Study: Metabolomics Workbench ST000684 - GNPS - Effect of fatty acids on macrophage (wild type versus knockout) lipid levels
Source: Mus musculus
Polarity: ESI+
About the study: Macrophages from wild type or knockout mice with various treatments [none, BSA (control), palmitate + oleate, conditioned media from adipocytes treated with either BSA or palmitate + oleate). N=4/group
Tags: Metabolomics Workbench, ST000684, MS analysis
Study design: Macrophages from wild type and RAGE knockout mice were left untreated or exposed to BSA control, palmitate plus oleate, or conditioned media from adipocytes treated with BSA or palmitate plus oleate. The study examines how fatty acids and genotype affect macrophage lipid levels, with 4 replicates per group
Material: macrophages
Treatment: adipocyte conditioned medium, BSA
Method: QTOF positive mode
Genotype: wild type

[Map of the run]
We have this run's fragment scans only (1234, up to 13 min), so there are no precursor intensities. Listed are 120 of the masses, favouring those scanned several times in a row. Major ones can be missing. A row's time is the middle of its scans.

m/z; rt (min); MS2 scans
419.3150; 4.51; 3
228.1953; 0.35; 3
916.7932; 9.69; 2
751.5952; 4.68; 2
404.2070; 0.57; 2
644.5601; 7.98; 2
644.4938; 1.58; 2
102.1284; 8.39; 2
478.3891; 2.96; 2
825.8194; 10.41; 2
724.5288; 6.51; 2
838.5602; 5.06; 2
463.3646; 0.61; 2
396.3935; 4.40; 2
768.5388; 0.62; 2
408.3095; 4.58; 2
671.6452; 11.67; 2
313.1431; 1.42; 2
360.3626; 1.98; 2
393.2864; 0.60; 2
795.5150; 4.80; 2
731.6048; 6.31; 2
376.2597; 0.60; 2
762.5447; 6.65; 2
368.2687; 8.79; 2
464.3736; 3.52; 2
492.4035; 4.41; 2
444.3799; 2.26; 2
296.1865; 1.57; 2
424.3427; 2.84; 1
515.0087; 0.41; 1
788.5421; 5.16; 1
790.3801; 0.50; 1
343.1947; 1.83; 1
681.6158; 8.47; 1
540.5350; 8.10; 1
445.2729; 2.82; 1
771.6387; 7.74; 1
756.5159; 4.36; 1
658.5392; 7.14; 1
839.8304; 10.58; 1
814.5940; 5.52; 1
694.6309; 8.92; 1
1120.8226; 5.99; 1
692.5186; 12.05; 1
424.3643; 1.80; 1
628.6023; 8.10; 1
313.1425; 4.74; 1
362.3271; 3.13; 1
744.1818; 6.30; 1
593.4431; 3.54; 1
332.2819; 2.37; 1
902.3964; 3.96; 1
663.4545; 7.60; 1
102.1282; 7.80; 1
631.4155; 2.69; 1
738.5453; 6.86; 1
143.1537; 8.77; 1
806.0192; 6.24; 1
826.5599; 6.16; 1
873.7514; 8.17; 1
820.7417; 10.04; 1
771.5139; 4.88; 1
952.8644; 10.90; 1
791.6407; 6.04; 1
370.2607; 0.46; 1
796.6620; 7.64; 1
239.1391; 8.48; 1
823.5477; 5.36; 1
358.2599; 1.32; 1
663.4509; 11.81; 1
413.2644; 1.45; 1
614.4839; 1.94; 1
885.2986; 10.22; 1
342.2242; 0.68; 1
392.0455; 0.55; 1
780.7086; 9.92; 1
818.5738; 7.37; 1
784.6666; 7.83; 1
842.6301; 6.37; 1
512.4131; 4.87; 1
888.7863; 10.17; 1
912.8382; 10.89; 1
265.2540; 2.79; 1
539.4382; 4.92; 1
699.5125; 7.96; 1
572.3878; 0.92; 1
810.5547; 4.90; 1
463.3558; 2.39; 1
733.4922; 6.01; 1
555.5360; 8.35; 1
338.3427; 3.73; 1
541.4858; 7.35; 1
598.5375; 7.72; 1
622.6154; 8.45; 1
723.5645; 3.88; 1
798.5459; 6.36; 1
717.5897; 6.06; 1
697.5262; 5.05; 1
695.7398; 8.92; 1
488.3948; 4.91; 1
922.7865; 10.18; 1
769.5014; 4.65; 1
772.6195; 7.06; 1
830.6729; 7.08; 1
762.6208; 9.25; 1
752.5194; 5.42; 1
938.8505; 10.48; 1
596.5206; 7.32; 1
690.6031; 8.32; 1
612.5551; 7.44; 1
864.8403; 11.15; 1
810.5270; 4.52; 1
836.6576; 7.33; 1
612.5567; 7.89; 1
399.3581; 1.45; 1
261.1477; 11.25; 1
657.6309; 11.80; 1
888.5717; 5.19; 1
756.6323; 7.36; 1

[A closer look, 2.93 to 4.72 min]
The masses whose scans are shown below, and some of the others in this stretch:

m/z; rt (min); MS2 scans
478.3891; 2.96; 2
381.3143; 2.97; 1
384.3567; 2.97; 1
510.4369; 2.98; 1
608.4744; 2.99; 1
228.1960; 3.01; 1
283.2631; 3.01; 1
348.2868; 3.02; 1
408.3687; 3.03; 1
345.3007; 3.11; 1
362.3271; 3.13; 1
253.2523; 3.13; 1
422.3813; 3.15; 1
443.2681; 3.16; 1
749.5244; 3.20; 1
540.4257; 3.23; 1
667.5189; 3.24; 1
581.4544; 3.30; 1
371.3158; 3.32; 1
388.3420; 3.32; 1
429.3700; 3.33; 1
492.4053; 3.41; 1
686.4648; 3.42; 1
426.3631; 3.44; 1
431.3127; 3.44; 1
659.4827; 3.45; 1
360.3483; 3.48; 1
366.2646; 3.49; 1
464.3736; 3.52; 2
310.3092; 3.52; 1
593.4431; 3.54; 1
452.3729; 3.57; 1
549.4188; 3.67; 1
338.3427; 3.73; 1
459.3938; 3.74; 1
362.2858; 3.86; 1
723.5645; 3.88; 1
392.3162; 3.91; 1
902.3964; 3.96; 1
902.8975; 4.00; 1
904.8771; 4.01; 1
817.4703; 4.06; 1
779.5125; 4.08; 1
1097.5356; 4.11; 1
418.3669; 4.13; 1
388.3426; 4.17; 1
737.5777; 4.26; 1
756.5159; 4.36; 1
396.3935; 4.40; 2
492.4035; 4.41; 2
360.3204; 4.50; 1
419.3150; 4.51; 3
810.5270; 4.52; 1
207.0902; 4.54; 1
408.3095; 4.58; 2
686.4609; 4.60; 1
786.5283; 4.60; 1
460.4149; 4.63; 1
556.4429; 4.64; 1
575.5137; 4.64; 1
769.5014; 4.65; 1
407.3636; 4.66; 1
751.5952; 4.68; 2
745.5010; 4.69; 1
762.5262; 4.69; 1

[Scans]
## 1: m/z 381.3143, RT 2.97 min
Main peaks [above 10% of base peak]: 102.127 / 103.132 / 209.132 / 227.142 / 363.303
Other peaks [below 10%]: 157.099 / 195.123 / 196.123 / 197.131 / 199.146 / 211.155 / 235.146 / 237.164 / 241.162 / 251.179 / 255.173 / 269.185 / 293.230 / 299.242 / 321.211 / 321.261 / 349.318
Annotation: Precursor loses H2O to 363.303. Fragments with one fitting formula: 102.127 C6H16N+.

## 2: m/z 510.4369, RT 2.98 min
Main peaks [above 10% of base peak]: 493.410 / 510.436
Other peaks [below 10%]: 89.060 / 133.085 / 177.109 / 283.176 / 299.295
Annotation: C27H60NO7+; most likely C27H56O7 as [M+NH4]+. No structure assigned.
Peak formulas, by exact mass: 510.436 = C27H60NO7+ (precursor); 493.410 = C27H57O7+ (NH3 lost); 283.176 = C12H27O7+
Chance of each structure for C27H56O7 [M+NH4]+: 51% CCCCCCCCCCCCCCCOCCOCCOCCOCCOCCOCCO; 49% something else

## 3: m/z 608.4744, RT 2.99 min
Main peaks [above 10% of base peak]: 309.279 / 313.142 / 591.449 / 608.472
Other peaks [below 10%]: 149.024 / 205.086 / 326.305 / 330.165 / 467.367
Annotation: C32H66NO9+; most likely C32H62O9 as [M+NH4]+. No structure assigned.
Peak formulas, by exact mass: 608.472 = C32H66NO9+ (precursor); 591.449 = C32H63O9+ (NH3 lost); 326.305 = C20H40NO2+; 309.279 = C20H37O2+; 205.086 = C12H13O3+; 149.024 = C8H5O3+
Chance of each structure for C32H62O9 [M+NH4]+: 16% CCCCCCCCC=CCCCCCCCC(=O)OCCOCCOCCOCCOCCOCCOCCO (in silico); 84% something else

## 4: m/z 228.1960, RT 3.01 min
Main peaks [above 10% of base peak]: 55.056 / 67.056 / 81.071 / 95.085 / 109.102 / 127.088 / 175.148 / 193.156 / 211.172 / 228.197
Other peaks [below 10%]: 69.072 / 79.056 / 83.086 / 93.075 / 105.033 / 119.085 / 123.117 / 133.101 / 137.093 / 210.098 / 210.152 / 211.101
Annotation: The ion is C13H26NO2+.
Peak formulas, by exact mass: 228.197 = C13H26NO2+ (precursor); 175.148 = C13H19+ (2 H2O + NH3 lost); 133.101 = C10H13+; 123.117 = C9H15+; 119.085 = C9H11+; 109.102 = C8H13+; 95.085 = C7H11+; 83.086 = C6H11+; 81.071 = C6H9+

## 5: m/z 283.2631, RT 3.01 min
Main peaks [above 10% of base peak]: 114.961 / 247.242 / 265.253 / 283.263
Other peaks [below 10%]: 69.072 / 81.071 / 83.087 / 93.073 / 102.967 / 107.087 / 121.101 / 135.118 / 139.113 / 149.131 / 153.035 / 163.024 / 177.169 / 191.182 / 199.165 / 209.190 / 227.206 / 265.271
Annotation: The ion is C18H35O2+.
Peak formulas, by exact mass: 283.263 = C18H35O2+ (precursor); 265.253 = C18H33O+ (H2O lost); 247.242 = C18H31+ (2 H2O lost); 209.190 = C14H25O+ (C4H10O lost); 135.118 = C10H15+; 121.101 = C9H13+; 107.087 = C8H11+; 81.071 = C6H9+

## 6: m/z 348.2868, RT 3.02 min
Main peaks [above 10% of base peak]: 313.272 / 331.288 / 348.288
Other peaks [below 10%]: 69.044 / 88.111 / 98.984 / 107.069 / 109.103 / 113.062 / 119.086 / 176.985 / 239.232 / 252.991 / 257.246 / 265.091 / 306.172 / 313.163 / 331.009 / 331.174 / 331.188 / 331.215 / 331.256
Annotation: Fragments with one fitting formula: 119.086 C9H11+, 88.111 C5H14N+, 69.044 C3H5N2+.

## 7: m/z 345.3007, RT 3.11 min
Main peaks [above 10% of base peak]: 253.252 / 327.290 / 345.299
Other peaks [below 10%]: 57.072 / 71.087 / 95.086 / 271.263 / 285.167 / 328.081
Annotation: The ion is C20H41O4+. Class: Glycerolipids.
Peak formulas, by exact mass: 345.299 = C20H41O4+ (precursor); 327.290 = C20H39O3+ (H2O lost); 271.263 = C17H35O2+ (C3H6O2 lost); 253.252 = C17H33O+ (C3H8O3 lost); 95.086 = C7H11+; 71.087 = C5H11+

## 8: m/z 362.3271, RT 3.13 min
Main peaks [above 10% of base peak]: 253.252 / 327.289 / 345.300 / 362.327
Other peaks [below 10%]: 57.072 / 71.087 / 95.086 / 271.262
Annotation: Likely the lipid MG 17:0 (C20H40O4, [M+NH4]+).
Peak formulas, by exact mass: 362.327 = C20H44NO4+ (precursor); 345.300 = C20H41O4+ (NH3 lost); 327.289 = C20H39O3+ (H2O + NH3 lost); 271.262 = C17H35O2+ (C3H9NO2 lost); 253.252 = C17H33O+; 95.086 = C7H11+

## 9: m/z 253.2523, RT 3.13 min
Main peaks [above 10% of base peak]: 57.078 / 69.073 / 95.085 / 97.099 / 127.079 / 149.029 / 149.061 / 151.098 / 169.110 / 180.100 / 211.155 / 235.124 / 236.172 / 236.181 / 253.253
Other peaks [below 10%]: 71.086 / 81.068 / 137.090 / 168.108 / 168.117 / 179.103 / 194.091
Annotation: Best ion formula, uncertain: C17H33O+. May be an in-source fragment.

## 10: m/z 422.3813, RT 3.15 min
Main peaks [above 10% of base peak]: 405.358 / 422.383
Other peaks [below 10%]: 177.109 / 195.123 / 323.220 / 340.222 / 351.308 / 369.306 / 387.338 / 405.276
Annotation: Best ion formula, uncertain: C23H52NO5+. A better scan would help confirm this.
Peak formulas, by exact mass: 422.383 = C23H52NO5+ (precursor); 405.358 = C23H49O5+ (NH3 lost); 195.123 = C8H19O5+

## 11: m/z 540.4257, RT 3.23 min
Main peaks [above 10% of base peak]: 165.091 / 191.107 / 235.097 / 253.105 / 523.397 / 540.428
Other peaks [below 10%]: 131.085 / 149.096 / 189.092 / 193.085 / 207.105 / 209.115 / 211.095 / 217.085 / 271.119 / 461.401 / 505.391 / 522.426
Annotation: Best ion formula, uncertain: C31H58NO6+.
Peak formulas, by exact mass: 540.428 = C31H58NO6+ (precursor); 523.397 = C31H55O6+ (NH3 lost); 505.391 = C31H53O5+ (H2O + NH3 lost); 271.119 = C13H19O6+; 253.105 = C13H17O5+; 235.097 = C13H15O4+; 211.095 = C11H15O4+; 193.085 = C11H13O3+; 191.107 = C12H15O2+; 189.092 = C12H13O2+; 165.091 = C10H13O2+; 149.096 = C10H13O+

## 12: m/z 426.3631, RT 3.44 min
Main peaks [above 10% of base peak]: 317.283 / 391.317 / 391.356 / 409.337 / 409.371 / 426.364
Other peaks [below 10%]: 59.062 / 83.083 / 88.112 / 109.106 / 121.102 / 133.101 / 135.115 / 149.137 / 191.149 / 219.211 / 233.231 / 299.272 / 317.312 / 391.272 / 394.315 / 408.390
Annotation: Precursor loses NH3 to 409.337. Fragments with one fitting formula: 133.101 C10H13+, 121.102 C9H13+, 88.112 C5H14N+.

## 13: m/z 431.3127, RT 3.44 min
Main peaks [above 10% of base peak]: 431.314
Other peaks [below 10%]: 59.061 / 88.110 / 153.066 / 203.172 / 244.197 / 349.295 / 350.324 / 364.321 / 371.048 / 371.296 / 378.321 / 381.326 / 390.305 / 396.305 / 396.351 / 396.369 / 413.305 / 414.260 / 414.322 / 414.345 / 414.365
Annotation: Best ion formula, uncertain: C25H44NaO4+. Another ion of the same compound would help confirm this.

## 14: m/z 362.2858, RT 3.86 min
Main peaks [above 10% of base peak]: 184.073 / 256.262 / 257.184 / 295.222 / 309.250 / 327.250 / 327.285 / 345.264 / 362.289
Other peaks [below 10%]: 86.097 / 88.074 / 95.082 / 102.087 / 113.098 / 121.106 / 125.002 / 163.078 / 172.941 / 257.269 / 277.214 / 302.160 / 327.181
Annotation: Precursor loses H2O + NH3 to 327.250. Fragments with one fitting formula: 86.097 C5H12N+.

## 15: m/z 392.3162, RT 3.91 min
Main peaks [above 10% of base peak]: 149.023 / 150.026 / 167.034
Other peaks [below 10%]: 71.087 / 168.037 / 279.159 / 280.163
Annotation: Best ion formula, uncertain: C24H42NO3+. This spectrum alone may not be enough to confirm it.
Peak formulas, by exact mass: 149.023 = C8H5O3+

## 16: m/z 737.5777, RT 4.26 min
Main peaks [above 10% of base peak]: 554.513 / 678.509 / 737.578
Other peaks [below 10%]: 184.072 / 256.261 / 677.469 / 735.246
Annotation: Candidate ion formulas, none certain: C39H82N2O8P+, score 0.10.

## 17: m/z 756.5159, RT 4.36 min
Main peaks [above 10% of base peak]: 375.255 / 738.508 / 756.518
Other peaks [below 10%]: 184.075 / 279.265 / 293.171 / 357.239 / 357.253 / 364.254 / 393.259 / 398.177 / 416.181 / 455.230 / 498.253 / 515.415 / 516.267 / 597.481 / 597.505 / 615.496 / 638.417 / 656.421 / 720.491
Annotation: Best ion formula, uncertain: C41H75NO9P+. A better scan would help confirm this.
Peak formulas, by exact mass: 756.518 = C41H75NO9P+ (precursor); 738.508 = C41H73NO8P+ (H2O lost); 720.491 = C41H71NO7P+ (2 H2O lost); 638.417 = C35H61NO7P+; 615.496 = C39H67O5+; 597.505 = C36H69O6+; 416.181 = C19H31NO7P+; 393.259 = C30H33+; 375.255 = C23H35O4+; 357.253 = C20H38O3P+; 357.239 = C16H38O6P+; 184.075 = C12H10NO+

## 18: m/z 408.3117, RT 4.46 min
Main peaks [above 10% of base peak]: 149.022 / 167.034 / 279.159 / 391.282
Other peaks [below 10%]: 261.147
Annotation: C24H42NO4+; most likely C24H38O4 as [M+NH4]+. No structure assigned.
Peak formulas, by exact mass: 391.282 = C24H39O4+ (NH3 lost); 279.159 = C16H23O4+; 167.034 = C8H7O4+; 149.022 = C8H5O3+

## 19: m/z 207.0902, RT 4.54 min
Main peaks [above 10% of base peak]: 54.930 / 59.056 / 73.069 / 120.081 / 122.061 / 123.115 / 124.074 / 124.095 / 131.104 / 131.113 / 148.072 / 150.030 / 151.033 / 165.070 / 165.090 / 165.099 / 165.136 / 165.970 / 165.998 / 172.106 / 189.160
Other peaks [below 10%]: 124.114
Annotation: Fragments with one fitting formula: 122.061 C7H8NO+.

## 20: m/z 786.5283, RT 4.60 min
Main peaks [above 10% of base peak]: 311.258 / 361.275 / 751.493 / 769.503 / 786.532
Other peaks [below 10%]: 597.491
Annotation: C42H77NO10P+; most likely C42H73O10P as [M+NH4]+. No structure assigned.
Peak formulas, by exact mass: 786.532 = C42H77NO10P+ (precursor); 769.503 = C42H74O10P+ (NH3 lost); 751.493 = C42H72O9P+ (H2O + NH3 lost); 597.491 = C39H65O4+; 361.275 = C23H37O3+; 311.258 = C19H35O3+

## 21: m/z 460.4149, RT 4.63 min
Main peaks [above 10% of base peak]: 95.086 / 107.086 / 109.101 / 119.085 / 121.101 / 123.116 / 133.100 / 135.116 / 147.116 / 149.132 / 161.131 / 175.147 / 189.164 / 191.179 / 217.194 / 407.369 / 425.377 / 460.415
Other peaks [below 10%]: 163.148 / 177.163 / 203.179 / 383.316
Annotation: C30H54NO2+; most likely C30H50O2 as [M+NH4]+. No structure assigned. Class: Prenol lipids.
Peak formulas, by exact mass: 460.415 = C30H54NO2+ (precursor); 425.377 = C30H49O+ (H2O + NH3 lost); 407.369 = C30H47+ (2 H2O + NH3 lost); 217.194 = C16H25+; 203.179 = C15H23+; 191.179 = C14H23+; 189.164 = C14H21+; 177.163 = C13H21+; 175.147 = C13H19+; 163.148 = C12H19+; 149.132 = C11H17+; 147.116 = C11H15+; 135.116 = C10H15+; 133.100 = C10H13+; 123.116 = C9H15+; 121.101 = C9H13+; 119.085 = C9H11+; 109.101 = C8H13+; 107.086 = C8H11+; 95.086 = C7H11+
Chance of each structure for C30H50O2 [M+NH4]+: 21% diepoxysqualene, CC(=CCCC=C(C)CCC=C(C)CCC1OC1(C)C)CCC=C(C)CCC1OC1(C)C; 4% CC(=CCCC=C(C)CCC1OC1(C)C)CCC=C(C)CCC=C(C)CCC1OC1(C)C; 3% Lup-20(29)-ene-2alpha,3beta-diol, C=C(C)C1CCC2(C)CCC3(C)C(CCC4C5(C)CC(O)C(O)C(C)(C)C5CCC43C)C12; 72% something else

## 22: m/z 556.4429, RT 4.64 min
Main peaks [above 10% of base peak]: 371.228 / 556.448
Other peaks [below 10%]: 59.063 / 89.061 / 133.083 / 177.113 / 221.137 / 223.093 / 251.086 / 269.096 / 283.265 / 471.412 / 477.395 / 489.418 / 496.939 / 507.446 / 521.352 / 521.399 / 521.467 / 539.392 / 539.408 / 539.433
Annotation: Fragments with one fitting formula: 89.061 C4H9O2+.

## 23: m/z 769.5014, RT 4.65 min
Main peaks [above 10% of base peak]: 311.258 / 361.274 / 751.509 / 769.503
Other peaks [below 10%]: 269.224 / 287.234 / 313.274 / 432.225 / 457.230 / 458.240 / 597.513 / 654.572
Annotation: Comes out with scan 20, and together they fit one molecule, C42H73O10P, as [M+NH4]+ there and [M+H]+ here. The ion is then C42H74O10P+.
Peak formulas, by exact mass: 769.503 = C42H74O10P+ (precursor); 361.274 = C23H37O3+; 311.258 = C19H35O3+; 269.224 = C20H29+

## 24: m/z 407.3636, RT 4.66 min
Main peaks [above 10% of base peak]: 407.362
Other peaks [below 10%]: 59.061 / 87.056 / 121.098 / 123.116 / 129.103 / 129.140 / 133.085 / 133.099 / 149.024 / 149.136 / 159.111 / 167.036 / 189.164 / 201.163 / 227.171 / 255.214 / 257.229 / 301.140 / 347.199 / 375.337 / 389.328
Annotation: Precursor loses CH4O to 375.337. Fragments with one fitting formula: 129.103 C6H13N2O+, 87.056 C3H7N2O+, 59.061 C2H7N2+.

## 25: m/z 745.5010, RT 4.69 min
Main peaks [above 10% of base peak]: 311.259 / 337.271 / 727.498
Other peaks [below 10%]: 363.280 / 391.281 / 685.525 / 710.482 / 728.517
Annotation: C40H74O10P+; most likely C40H73O10P as [M+H]+. No structure assigned.
Peak formulas, by exact mass: 391.281 = C24H39O4+; 337.271 = C21H37O3+; 311.259 = C19H35O3+

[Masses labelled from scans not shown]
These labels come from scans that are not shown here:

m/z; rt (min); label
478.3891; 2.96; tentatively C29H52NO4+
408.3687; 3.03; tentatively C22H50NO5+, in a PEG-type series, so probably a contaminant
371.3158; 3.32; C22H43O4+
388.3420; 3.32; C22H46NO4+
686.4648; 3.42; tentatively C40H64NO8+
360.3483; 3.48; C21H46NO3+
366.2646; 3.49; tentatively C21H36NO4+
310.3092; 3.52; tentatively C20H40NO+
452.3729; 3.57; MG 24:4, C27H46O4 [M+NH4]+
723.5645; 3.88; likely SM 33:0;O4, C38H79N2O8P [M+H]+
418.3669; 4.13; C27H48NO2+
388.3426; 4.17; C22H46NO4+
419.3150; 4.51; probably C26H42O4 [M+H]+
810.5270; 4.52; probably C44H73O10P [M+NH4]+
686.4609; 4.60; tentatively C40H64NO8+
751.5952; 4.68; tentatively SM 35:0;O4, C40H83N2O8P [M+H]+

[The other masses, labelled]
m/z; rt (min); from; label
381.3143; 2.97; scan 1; no label
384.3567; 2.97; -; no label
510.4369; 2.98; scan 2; probably C27H56O7 [M+NH4]+
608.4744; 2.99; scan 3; probably C32H62O9 [M+NH4]+
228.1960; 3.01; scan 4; C13H26NO2+
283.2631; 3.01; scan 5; C18H35O2+
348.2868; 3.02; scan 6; no label
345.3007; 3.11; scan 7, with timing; probably [M+H]+ of the molecule that gives 362.3271 (likely MG 17:0)
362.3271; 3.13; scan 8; likely MG 17:0, C20H40O4 [M+NH4]+
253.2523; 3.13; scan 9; tentatively C17H33O+
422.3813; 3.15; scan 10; tentatively C23H52NO5+
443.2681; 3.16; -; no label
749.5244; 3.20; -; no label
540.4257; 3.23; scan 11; tentatively C31H58NO6+
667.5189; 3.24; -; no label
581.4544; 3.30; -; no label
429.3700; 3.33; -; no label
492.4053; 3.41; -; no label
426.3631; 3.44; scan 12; no label
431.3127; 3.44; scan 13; tentatively C25H44NaO4+
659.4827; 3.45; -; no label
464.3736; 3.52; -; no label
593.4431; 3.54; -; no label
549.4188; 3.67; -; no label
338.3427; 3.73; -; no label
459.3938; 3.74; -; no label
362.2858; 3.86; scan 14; no label
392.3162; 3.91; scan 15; tentatively C24H42NO3+
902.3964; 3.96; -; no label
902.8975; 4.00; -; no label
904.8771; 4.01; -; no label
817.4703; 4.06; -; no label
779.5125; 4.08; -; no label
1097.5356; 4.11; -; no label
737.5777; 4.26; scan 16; no label
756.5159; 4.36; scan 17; tentatively C41H75NO9P+
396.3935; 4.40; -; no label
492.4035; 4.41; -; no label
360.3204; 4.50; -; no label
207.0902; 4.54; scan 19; no label
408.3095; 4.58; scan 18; probably C24H38O4 [M+NH4]+
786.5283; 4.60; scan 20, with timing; probably [M+NH4]+ of the molecule that gives 769.5014 (C42H73O10P)
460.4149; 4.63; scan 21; probably C30H50O2 [M+NH4]+
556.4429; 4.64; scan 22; no label
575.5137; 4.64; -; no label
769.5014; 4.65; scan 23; probably C42H73O10P [M+H]+
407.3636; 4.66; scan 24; no label
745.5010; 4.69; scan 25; probably C40H73O10P [M+H]+
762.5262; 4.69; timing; probably [M+NH4]+ of the molecule that gives 745.5010 (C40H73O10P)

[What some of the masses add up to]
- At 3.13 min, 2 masses probably come from one molecule, likely MG 17:0 (C20H40O4): 362.3271 [M+NH4]+ and 345.3007 [M+H]+.
- At 4.65 min, 2 masses probably come from one molecule, C42H73O10P: 769.5014 [M+H]+ and 786.5283 [M+NH4]+.
- At 4.69 min, 2 masses probably come from one molecule, C40H73O10P: 745.5010 [M+H]+ and 762.5262 [M+NH4]+.